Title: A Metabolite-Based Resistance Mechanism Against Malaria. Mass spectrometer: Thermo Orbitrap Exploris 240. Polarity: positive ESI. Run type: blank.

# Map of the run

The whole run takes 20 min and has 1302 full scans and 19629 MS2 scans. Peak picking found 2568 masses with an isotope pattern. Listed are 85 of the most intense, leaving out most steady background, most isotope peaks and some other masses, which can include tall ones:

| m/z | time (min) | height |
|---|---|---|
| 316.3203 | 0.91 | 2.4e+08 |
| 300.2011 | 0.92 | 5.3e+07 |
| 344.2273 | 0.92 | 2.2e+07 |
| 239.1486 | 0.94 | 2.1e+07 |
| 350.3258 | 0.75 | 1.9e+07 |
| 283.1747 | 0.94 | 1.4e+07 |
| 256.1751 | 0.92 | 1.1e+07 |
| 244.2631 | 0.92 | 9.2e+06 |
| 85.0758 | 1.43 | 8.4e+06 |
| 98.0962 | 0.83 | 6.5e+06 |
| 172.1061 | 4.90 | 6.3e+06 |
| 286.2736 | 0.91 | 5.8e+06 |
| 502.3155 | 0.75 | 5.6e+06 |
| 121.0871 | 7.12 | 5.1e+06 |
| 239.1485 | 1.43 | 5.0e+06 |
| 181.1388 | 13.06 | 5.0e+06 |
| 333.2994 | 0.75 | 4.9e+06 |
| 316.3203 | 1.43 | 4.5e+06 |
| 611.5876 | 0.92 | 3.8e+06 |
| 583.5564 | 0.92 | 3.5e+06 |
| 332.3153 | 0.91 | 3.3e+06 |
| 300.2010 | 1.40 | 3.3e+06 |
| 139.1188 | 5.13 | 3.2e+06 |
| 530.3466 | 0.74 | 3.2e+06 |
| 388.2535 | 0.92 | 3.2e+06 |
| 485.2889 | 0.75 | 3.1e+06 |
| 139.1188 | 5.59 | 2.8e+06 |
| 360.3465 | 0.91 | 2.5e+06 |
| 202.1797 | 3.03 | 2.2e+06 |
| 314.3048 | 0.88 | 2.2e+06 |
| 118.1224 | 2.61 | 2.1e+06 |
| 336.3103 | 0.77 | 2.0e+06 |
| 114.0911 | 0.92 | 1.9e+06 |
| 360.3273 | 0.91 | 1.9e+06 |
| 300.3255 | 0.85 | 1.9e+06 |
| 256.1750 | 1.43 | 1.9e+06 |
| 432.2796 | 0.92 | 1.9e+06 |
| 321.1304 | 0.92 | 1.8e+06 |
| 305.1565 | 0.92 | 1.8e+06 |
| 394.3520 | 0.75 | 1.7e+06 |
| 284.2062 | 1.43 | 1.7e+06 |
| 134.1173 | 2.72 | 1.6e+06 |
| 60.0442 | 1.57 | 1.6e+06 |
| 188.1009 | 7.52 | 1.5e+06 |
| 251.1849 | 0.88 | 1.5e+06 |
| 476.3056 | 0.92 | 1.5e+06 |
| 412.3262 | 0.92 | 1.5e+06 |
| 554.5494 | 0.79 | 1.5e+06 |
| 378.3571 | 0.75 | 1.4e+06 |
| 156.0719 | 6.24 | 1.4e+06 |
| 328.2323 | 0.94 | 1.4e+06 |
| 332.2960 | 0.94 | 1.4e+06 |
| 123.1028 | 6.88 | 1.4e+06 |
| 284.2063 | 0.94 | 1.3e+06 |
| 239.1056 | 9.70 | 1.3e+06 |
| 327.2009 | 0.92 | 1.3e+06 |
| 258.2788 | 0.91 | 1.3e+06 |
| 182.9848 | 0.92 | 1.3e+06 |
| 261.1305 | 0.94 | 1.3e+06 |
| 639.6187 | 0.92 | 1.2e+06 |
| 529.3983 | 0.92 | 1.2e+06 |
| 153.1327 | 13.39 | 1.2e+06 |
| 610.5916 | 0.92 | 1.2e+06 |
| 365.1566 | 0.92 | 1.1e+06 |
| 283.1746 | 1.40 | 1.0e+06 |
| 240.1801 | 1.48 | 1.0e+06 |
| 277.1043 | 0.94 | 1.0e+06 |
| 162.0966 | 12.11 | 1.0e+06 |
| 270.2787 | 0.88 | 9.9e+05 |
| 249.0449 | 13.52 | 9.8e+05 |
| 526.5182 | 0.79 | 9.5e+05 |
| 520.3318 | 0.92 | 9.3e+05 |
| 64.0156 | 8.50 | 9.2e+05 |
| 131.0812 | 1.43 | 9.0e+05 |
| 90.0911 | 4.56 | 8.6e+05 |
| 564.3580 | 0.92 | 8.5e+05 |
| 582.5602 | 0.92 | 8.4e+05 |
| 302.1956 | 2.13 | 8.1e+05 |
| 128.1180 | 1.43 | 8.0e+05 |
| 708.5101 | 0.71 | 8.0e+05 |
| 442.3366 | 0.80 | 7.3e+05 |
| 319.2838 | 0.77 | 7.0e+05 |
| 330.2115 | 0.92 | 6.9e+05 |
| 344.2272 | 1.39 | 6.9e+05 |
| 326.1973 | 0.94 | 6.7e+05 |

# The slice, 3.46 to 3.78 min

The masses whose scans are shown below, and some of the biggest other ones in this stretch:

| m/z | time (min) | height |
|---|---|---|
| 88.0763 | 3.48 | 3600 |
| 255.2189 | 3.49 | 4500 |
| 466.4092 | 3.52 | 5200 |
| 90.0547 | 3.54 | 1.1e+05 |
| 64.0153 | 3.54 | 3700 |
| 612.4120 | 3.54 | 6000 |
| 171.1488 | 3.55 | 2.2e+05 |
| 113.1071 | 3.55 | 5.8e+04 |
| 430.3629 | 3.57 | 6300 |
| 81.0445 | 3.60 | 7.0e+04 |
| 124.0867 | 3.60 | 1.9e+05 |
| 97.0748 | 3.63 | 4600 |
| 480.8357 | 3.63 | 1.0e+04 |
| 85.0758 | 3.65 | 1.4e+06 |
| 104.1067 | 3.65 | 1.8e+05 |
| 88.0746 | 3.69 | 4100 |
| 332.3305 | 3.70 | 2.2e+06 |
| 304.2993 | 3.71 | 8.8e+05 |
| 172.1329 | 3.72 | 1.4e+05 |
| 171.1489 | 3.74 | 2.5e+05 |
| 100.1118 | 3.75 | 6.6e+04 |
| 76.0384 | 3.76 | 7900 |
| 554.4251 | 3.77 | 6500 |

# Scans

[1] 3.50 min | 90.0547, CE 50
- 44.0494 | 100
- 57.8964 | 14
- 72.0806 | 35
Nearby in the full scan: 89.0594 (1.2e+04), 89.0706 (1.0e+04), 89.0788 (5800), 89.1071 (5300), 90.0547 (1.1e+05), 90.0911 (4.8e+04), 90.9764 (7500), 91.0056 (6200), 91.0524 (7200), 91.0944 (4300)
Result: Composition C3H8NO2+; not identified further. Estimated probability 1.00.
Annotated peaks:
  44.0494 C2H6N+ (CH2O2 lost)
Structure candidates for C3H7NO2 [M+H]+, most likely first:
  0.09 Alanine, CC(N)C(=O)O
  0.03 Sarcosine, CNCC(=O)O
  0.88 not listed

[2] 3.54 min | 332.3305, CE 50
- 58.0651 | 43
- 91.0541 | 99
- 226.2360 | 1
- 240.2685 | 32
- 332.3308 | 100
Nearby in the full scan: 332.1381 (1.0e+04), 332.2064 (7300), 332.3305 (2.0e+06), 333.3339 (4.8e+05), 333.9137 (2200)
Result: Benzyl-dimethyl-tetradecylammonium, CCCCCCCCCCCCCC[N+](C)(C)Cc1ccccc1 or a close isomer (C23H42N, [M]+). Estimated probability 0.97. Likely class: Benzene and substituted derivatives.
Annotated peaks:
  332.3308 precursor
  240.2685 C16H34N+ (C7H8 lost)
  91.0541 C7H7+
  58.0651 C3H8N+

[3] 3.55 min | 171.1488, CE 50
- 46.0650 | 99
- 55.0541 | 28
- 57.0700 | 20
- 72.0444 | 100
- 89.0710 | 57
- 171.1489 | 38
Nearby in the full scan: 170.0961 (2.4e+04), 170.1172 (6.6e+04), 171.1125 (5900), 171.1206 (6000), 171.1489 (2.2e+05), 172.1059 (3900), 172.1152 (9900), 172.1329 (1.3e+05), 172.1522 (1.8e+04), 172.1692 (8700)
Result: Best structure, with high confidence: 3-Cyclohexyl-1,1-dimethylurea, CN(C)C(=O)NC1CCCCC1 (C9H18N2O, [M+H]+). Estimated probability 0.91. Likely class: Organic carbonic acids and derivatives.
Annotated peaks:
  171.1489 precursor
  89.0710 C3H9N2O+ (C6H10 lost)
  72.0444 C3H6NO+ (C6H13N lost)
  57.0700 C4H9+
  55.0541 C4H7+
  46.0650 C2H8N+
Structure candidates for C9H18N2O [M+H]+, most likely first:
  0.91 3-Cyclohexyl-1,1-dimethylurea, CN(C)C(=O)NC1CCCCC1
  0.09 not listed

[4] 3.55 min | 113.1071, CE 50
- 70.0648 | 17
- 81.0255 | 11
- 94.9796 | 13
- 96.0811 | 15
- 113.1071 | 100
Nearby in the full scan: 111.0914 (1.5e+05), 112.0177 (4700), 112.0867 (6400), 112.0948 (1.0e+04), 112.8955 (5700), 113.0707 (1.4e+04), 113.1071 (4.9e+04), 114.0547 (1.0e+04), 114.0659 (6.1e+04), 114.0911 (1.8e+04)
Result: Composition C6H13N2+; not identified further. Estimated probability 0.99.
Annotated peaks:
  113.1071 precursor
  96.0811 C6H10N+ (NH3 lost)
  70.0648 C4H8N+ (C2H5N lost)

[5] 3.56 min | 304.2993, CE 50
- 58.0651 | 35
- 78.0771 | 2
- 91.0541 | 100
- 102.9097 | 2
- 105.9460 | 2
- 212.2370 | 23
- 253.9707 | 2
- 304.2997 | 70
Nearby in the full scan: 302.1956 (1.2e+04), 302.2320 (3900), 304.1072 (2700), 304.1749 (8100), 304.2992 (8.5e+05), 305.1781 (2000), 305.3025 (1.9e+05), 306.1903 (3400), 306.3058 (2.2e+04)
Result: Composition C21H38N+; not identified further. Estimated probability 1.00. Likely class: Benzene and substituted derivatives.
Annotated peaks:
  304.2997 precursor
  212.2370 C14H30N+ (C7H8 lost)
  91.0541 C7H7+
  58.0651 C3H8N+

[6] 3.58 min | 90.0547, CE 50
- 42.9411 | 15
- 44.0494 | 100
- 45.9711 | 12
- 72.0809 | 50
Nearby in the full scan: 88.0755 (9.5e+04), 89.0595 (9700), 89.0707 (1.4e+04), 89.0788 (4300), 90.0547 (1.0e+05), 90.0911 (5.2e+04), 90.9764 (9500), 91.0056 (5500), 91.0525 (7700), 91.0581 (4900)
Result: C3H8NO2+; most likely C3H7NO2 as [M+H]+. No structure assigned. Estimated probability 0.97. Likely class: Carboxylic acids and derivatives.
Annotated peaks:
  44.0494 C2H6N+ (CH2O2 lost)
Structure candidates for C3H7NO2 [M+H]+, most likely first:
  0.19 Alanine, CC(N)C(=O)O
  0.06 Sarcosine, CNCC(=O)O
  0.75 not listed

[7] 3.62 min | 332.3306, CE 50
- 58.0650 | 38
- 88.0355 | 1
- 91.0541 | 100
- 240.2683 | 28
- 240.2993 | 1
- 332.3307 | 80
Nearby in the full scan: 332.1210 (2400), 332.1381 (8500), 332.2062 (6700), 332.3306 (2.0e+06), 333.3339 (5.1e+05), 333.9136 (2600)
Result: Composition C23H42N+; not identified further. Estimated probability 1.00. Likely class: Benzene and substituted derivatives.
Annotated peaks:
  332.3307 precursor
  240.2683 C16H34N+ (C7H8 lost)
  91.0541 C7H7+
  58.0650 C3H8N+

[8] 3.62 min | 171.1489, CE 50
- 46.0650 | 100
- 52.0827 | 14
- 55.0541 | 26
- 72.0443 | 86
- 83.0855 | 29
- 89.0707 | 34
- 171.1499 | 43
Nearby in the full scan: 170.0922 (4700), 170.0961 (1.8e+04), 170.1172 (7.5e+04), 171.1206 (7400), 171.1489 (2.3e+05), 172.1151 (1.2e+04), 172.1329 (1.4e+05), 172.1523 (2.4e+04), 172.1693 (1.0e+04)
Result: Best structure, with high confidence: 3-Cyclohexyl-1,1-dimethylurea, CN(C)C(=O)NC1CCCCC1 (C9H18N2O, [M+H]+). Estimated probability 0.92. Likely class: Organic carbonic acids and derivatives.
Annotated peaks:
  171.1499 precursor
  89.0707 C3H9N2O+ (C6H10 lost)
  83.0855 C6H11+ (*C1CCCCC1)
  72.0443 C3H6NO+ (C6H13N lost)
  55.0541 C4H7+
  46.0650 C2H8N+
Structure candidates for C9H18N2O [M+H]+, most likely first:
  0.92 3-Cyclohexyl-1,1-dimethylurea, CN(C)C(=O)NC1CCCCC1
  0.08 not listed

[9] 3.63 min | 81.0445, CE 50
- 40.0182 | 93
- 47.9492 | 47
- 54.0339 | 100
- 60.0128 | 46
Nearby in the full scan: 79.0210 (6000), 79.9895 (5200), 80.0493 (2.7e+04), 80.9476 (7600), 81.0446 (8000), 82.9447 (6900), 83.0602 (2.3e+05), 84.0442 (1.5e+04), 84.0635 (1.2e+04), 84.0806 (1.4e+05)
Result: Composition C4H5N2+; not identified further. Estimated probability 1.00.
Annotated peaks:
  54.0339 C3H4N+ (HCN lost)
  40.0182 C2H2N+ (C2H3N lost)

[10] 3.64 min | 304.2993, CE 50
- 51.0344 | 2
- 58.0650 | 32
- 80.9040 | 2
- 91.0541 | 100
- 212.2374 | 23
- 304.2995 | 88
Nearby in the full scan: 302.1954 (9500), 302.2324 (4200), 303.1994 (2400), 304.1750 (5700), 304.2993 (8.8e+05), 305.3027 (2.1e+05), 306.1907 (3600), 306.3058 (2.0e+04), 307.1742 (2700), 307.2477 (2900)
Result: Composition C21H38N+; not identified further. Estimated probability 1.00. Likely class: Benzene and substituted derivatives.
Annotated peaks:
  304.2995 precursor
  212.2374 C14H30N+ (C7H8 lost)
  91.0541 C7H7+
  58.0650 C3H8N+

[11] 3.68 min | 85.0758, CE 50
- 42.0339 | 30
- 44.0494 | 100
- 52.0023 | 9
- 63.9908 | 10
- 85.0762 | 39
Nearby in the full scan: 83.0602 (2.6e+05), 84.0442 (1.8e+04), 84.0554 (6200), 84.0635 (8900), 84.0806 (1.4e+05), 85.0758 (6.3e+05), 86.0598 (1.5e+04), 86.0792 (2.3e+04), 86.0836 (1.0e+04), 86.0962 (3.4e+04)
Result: Composition C4H9N2+; not identified further. Estimated probability 0.94.
Annotated peaks:
  85.0762 precursor
  44.0494 C2H6N+ (C2H3N lost)
  42.0339 C2H4N+ (C2H5N lost)

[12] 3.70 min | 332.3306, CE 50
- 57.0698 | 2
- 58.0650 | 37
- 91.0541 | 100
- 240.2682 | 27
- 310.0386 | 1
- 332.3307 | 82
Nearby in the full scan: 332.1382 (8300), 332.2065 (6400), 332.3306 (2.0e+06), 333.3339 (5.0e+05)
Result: Composition C23H42N+; not identified further. Estimated probability 1.00. Likely class: Benzene and substituted derivatives.
Annotated peaks:
  332.3307 precursor
  240.2682 C16H34N+ (C7H8 lost)
  91.0541 C7H7+
  58.0650 C3H8N+

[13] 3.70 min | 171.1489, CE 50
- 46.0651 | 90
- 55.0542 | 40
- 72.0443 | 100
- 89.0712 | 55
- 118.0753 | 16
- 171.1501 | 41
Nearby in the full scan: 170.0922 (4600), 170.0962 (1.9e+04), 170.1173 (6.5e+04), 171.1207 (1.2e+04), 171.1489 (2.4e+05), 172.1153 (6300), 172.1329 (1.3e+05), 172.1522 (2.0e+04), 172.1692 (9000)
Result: C9H19N2O+; most likely C9H18N2O as [M+H]+. No structure assigned. Estimated probability 0.99. Likely class: Organic carbonic acids and derivatives.
Annotated peaks:
  171.1501 precursor
  89.0712 C3H9N2O+ (C6H10 lost)
  72.0443 C3H6NO+ (C6H13N lost)
  55.0542 C4H7+
  46.0651 C2H8N+
Structure candidates for C9H18N2O [M+H]+, most likely first:
  0.19 3-Cyclohexyl-1,1-dimethylurea, CN(C)C(=O)NC1CCCCC1
  0.81 not listed

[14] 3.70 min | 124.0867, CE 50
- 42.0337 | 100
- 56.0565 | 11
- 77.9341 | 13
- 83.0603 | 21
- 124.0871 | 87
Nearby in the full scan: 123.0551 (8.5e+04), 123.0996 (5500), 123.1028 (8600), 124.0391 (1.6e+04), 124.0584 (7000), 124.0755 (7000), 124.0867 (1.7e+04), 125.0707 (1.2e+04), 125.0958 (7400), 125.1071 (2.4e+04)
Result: C6H10N3+; most likely C6H9N3 as [M+H]+. No structure assigned. Estimated probability 0.98.
Annotated peaks:
  124.0871 precursor
  83.0603 C4H7N2+ (C2H3N lost)
  42.0337 C2H4N+ (C4H6N2 lost)

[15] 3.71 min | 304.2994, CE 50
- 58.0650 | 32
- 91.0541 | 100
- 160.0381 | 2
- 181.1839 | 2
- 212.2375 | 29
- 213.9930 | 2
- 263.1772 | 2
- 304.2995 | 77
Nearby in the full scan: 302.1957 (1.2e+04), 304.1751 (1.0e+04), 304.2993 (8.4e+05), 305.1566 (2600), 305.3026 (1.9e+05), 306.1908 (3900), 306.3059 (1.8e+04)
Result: Composition C21H38N+; not identified further. Estimated probability 1.00. Likely class: Benzene and substituted derivatives.
Annotated peaks:
  304.2995 precursor
  212.2375 C14H30N+ (C7H8 lost)
  91.0541 C7H7+
  58.0650 C3H8N+

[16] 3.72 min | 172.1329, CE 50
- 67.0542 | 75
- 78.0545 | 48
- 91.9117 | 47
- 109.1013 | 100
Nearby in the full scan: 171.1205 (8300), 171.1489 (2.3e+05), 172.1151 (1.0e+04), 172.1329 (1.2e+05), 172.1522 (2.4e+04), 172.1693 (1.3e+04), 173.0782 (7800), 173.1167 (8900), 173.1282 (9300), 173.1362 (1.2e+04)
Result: Composition C9H18NO2+; not identified further. Estimated probability 0.99.
Annotated peaks:
  109.1013 C8H13+ (CH5NO2 lost)
  78.0545 C2H8NO2+ (C7H10 lost)
  67.0542 C5H7+
Structure candidates for C9H17NO2 [M+H]+, most likely first:
  0.18 1-Amino-4-ethylcyclohexanecarboxylic acid, CCC1CCC(N)(C(=O)O)CC1
  0.04 gabapentin, NCC1(CC(=O)O)CCCCC1
  0.78 not listed

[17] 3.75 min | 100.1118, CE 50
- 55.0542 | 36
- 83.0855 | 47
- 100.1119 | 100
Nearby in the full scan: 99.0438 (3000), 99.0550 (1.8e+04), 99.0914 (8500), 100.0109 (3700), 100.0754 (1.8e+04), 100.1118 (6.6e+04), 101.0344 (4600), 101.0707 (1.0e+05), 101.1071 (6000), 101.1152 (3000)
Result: Composition C6H14N+; not identified further. Estimated probability 1.00.
Annotated peaks:
  100.1119 precursor
  83.0855 C6H11+ (NH3 lost)
  55.0542 C4H7+ (C2H7N lost)

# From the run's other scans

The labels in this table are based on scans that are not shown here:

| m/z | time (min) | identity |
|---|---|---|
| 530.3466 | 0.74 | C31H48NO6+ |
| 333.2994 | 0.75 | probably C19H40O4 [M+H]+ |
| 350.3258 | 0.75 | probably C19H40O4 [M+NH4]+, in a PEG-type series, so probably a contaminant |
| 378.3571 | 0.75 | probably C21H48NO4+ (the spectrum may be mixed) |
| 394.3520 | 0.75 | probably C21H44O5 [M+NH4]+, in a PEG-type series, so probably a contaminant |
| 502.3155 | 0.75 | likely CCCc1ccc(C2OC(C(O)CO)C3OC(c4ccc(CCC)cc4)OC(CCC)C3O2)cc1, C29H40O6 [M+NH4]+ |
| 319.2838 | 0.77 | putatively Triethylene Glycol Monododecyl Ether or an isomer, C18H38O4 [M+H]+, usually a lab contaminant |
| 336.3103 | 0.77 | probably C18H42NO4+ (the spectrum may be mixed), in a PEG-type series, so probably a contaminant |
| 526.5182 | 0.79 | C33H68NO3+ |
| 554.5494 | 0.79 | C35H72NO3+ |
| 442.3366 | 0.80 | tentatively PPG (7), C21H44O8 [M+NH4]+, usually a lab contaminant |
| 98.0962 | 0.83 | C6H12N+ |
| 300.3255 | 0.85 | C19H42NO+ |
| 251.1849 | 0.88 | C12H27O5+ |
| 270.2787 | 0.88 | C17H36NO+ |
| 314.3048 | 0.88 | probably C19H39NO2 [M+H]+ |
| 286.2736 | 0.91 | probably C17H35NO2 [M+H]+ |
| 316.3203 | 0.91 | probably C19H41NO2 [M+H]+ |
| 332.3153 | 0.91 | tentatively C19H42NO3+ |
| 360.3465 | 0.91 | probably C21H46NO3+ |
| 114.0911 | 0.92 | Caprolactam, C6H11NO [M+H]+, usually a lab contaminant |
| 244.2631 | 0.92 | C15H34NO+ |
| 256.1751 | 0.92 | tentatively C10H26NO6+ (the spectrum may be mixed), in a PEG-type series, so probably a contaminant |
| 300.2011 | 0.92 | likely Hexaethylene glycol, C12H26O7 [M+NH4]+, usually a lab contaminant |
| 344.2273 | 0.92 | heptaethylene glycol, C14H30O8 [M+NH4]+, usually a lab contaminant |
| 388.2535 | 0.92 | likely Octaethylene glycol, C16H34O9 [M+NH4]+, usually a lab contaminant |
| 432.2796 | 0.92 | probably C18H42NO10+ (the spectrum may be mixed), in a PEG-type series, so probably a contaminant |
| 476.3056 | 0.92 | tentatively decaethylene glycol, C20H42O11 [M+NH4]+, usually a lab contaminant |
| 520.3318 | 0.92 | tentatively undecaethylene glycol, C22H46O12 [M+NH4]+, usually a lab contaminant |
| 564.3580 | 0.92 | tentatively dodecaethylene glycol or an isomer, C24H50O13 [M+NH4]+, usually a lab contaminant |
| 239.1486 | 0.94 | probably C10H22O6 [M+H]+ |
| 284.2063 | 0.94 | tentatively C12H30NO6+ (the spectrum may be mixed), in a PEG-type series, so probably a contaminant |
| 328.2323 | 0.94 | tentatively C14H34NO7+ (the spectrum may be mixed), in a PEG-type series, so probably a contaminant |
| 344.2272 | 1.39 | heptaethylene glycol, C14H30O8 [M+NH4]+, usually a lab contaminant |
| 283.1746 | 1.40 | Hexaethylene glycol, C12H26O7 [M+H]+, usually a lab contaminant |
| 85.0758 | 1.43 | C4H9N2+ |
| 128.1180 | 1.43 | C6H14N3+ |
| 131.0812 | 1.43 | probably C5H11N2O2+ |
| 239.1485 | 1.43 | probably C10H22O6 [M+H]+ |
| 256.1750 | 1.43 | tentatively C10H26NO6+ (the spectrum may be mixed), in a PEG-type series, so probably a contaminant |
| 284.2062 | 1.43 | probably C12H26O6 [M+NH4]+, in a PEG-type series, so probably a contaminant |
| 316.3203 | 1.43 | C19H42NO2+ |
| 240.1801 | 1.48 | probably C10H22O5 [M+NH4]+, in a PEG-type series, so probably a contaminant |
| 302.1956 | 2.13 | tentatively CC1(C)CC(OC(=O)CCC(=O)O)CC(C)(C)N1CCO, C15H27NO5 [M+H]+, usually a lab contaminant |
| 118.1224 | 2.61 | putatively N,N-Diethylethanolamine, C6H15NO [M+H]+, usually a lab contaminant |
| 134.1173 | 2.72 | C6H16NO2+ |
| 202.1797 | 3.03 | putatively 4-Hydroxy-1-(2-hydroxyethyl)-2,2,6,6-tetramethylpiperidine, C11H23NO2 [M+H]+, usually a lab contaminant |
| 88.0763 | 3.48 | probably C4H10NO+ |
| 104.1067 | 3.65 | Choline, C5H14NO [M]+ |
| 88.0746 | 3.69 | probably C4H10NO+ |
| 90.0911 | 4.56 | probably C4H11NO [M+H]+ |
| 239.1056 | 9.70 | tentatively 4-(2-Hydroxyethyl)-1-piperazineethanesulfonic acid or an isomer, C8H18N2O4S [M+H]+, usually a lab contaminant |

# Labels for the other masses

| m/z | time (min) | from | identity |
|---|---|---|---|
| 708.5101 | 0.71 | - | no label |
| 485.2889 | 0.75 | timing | probably [M+H]+ of the molecule that gives 502.3155 (C29H40O6) |
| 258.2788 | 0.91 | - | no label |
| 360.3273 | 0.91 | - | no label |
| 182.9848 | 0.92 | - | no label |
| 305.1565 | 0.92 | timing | probably [M+Na]+ of the molecule that gives 300.2011 (likely Hexaethylene glycol), usually a lab contaminant |
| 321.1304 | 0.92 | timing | probably [M+K]+ of the molecule that gives 300.2011 (likely Hexaethylene glycol), usually a lab contaminant |
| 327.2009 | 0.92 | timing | probably [M+H]+ of the molecule that gives 344.2273 (heptaethylene glycol), usually a lab contaminant |
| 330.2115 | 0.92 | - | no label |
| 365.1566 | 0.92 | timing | probably [M+K]+ of the molecule that gives 344.2273 (heptaethylene glycol), usually a lab contaminant |
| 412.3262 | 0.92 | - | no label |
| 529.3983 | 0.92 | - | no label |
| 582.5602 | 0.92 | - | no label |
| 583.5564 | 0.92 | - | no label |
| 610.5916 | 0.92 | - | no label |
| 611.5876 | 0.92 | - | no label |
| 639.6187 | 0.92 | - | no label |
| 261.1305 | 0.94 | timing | probably [M+Na]+ of the molecule that gives 239.1486 (C10H22O6) |
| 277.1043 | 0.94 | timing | probably [M+K]+ of the molecule that gives 239.1486 (C10H22O6) |
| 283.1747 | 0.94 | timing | probably [M+H]+ of the molecule that gives 300.2011 (likely Hexaethylene glycol), usually a lab contaminant |
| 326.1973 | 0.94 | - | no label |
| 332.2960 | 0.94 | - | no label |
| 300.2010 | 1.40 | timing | probably [M+NH4]+ of the molecule that gives 283.1746 (Hexaethylene glycol), usually a lab contaminant |
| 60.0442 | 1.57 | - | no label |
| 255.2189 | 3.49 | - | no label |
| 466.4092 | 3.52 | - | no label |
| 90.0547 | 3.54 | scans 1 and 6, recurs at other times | probably C3H7NO2 [M+H]+ (perhaps background, or a peak's tail) |
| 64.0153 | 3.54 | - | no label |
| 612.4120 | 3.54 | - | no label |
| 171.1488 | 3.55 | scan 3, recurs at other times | 3-Cyclohexyl-1,1-dimethylurea, C9H18N2O [M+H]+ (perhaps background, or a peak's tail) |
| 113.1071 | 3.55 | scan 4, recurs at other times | C6H13N2+ (perhaps background, or a peak's tail) |
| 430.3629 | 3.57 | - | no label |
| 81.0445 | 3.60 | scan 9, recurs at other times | C4H5N2+ (perhaps background, or a peak's tail) |
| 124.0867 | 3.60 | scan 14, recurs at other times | probably C6H9N3 [M+H]+ (perhaps background, or a peak's tail) |
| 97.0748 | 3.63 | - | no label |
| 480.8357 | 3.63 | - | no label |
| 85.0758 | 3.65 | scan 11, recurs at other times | C4H9N2+ (perhaps background, or a peak's tail) |
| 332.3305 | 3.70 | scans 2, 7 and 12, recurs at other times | Benzyl-dimethyl-tetradecylammonium or an isomer, C23H42N [M]+, usually a lab contaminant (perhaps background, or a peak's tail) |
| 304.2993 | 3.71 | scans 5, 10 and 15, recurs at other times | C21H38N+ (perhaps background, or a peak's tail) |
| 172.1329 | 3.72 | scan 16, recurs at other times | C9H18NO2+ (perhaps background, or a peak's tail) |
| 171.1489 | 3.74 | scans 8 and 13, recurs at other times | 3-Cyclohexyl-1,1-dimethylurea, C9H18N2O [M+H]+ (perhaps background, or a peak's tail) |
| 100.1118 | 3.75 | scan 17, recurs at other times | C6H14N+ (perhaps background, or a peak's tail) |
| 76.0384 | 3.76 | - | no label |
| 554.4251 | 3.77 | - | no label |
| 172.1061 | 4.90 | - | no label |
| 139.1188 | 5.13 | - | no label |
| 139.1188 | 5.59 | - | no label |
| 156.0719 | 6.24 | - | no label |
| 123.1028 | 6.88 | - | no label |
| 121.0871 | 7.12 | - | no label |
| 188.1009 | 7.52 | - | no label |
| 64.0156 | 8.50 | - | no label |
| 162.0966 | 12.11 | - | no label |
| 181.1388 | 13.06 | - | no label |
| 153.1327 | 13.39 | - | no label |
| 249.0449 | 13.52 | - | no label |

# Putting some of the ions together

- At 0.75 min, 2 masses probably come from one molecule, likely CCCc1ccc(C2OC(C(O)CO)C3OC(c4ccc(CCC)cc4)OC(CCC)C3O2)cc1 (C29H40O6): 502.3155 [M+NH4]+ and 485.2889 [M+H]+.
- At 0.92 min, 4 masses probably come from one molecule, likely Hexaethylene glycol (C12H26O7), usually a lab contaminant: 300.2011 [M+NH4]+, 283.1747 [M+H]+, 305.1565 [M+Na]+ and 321.1304 [M+K]+.
- At 0.92 min, 3 masses probably come from one molecule, heptaethylene glycol (C14H30O8), usually a lab contaminant: 344.2273 [M+NH4]+, 327.2009 [M+H]+ and 365.1566 [M+K]+.
- At 0.94 min, 3 masses probably come from one molecule, C10H22O6: 239.1486 [M+H]+, 261.1305 [M+Na]+ and 277.1043 [M+K]+.
- At 1.40 min, 2 masses probably come from one molecule, Hexaethylene glycol (C12H26O7), usually a lab contaminant: 283.1746 [M+H]+ and 300.2010 [M+NH4]+.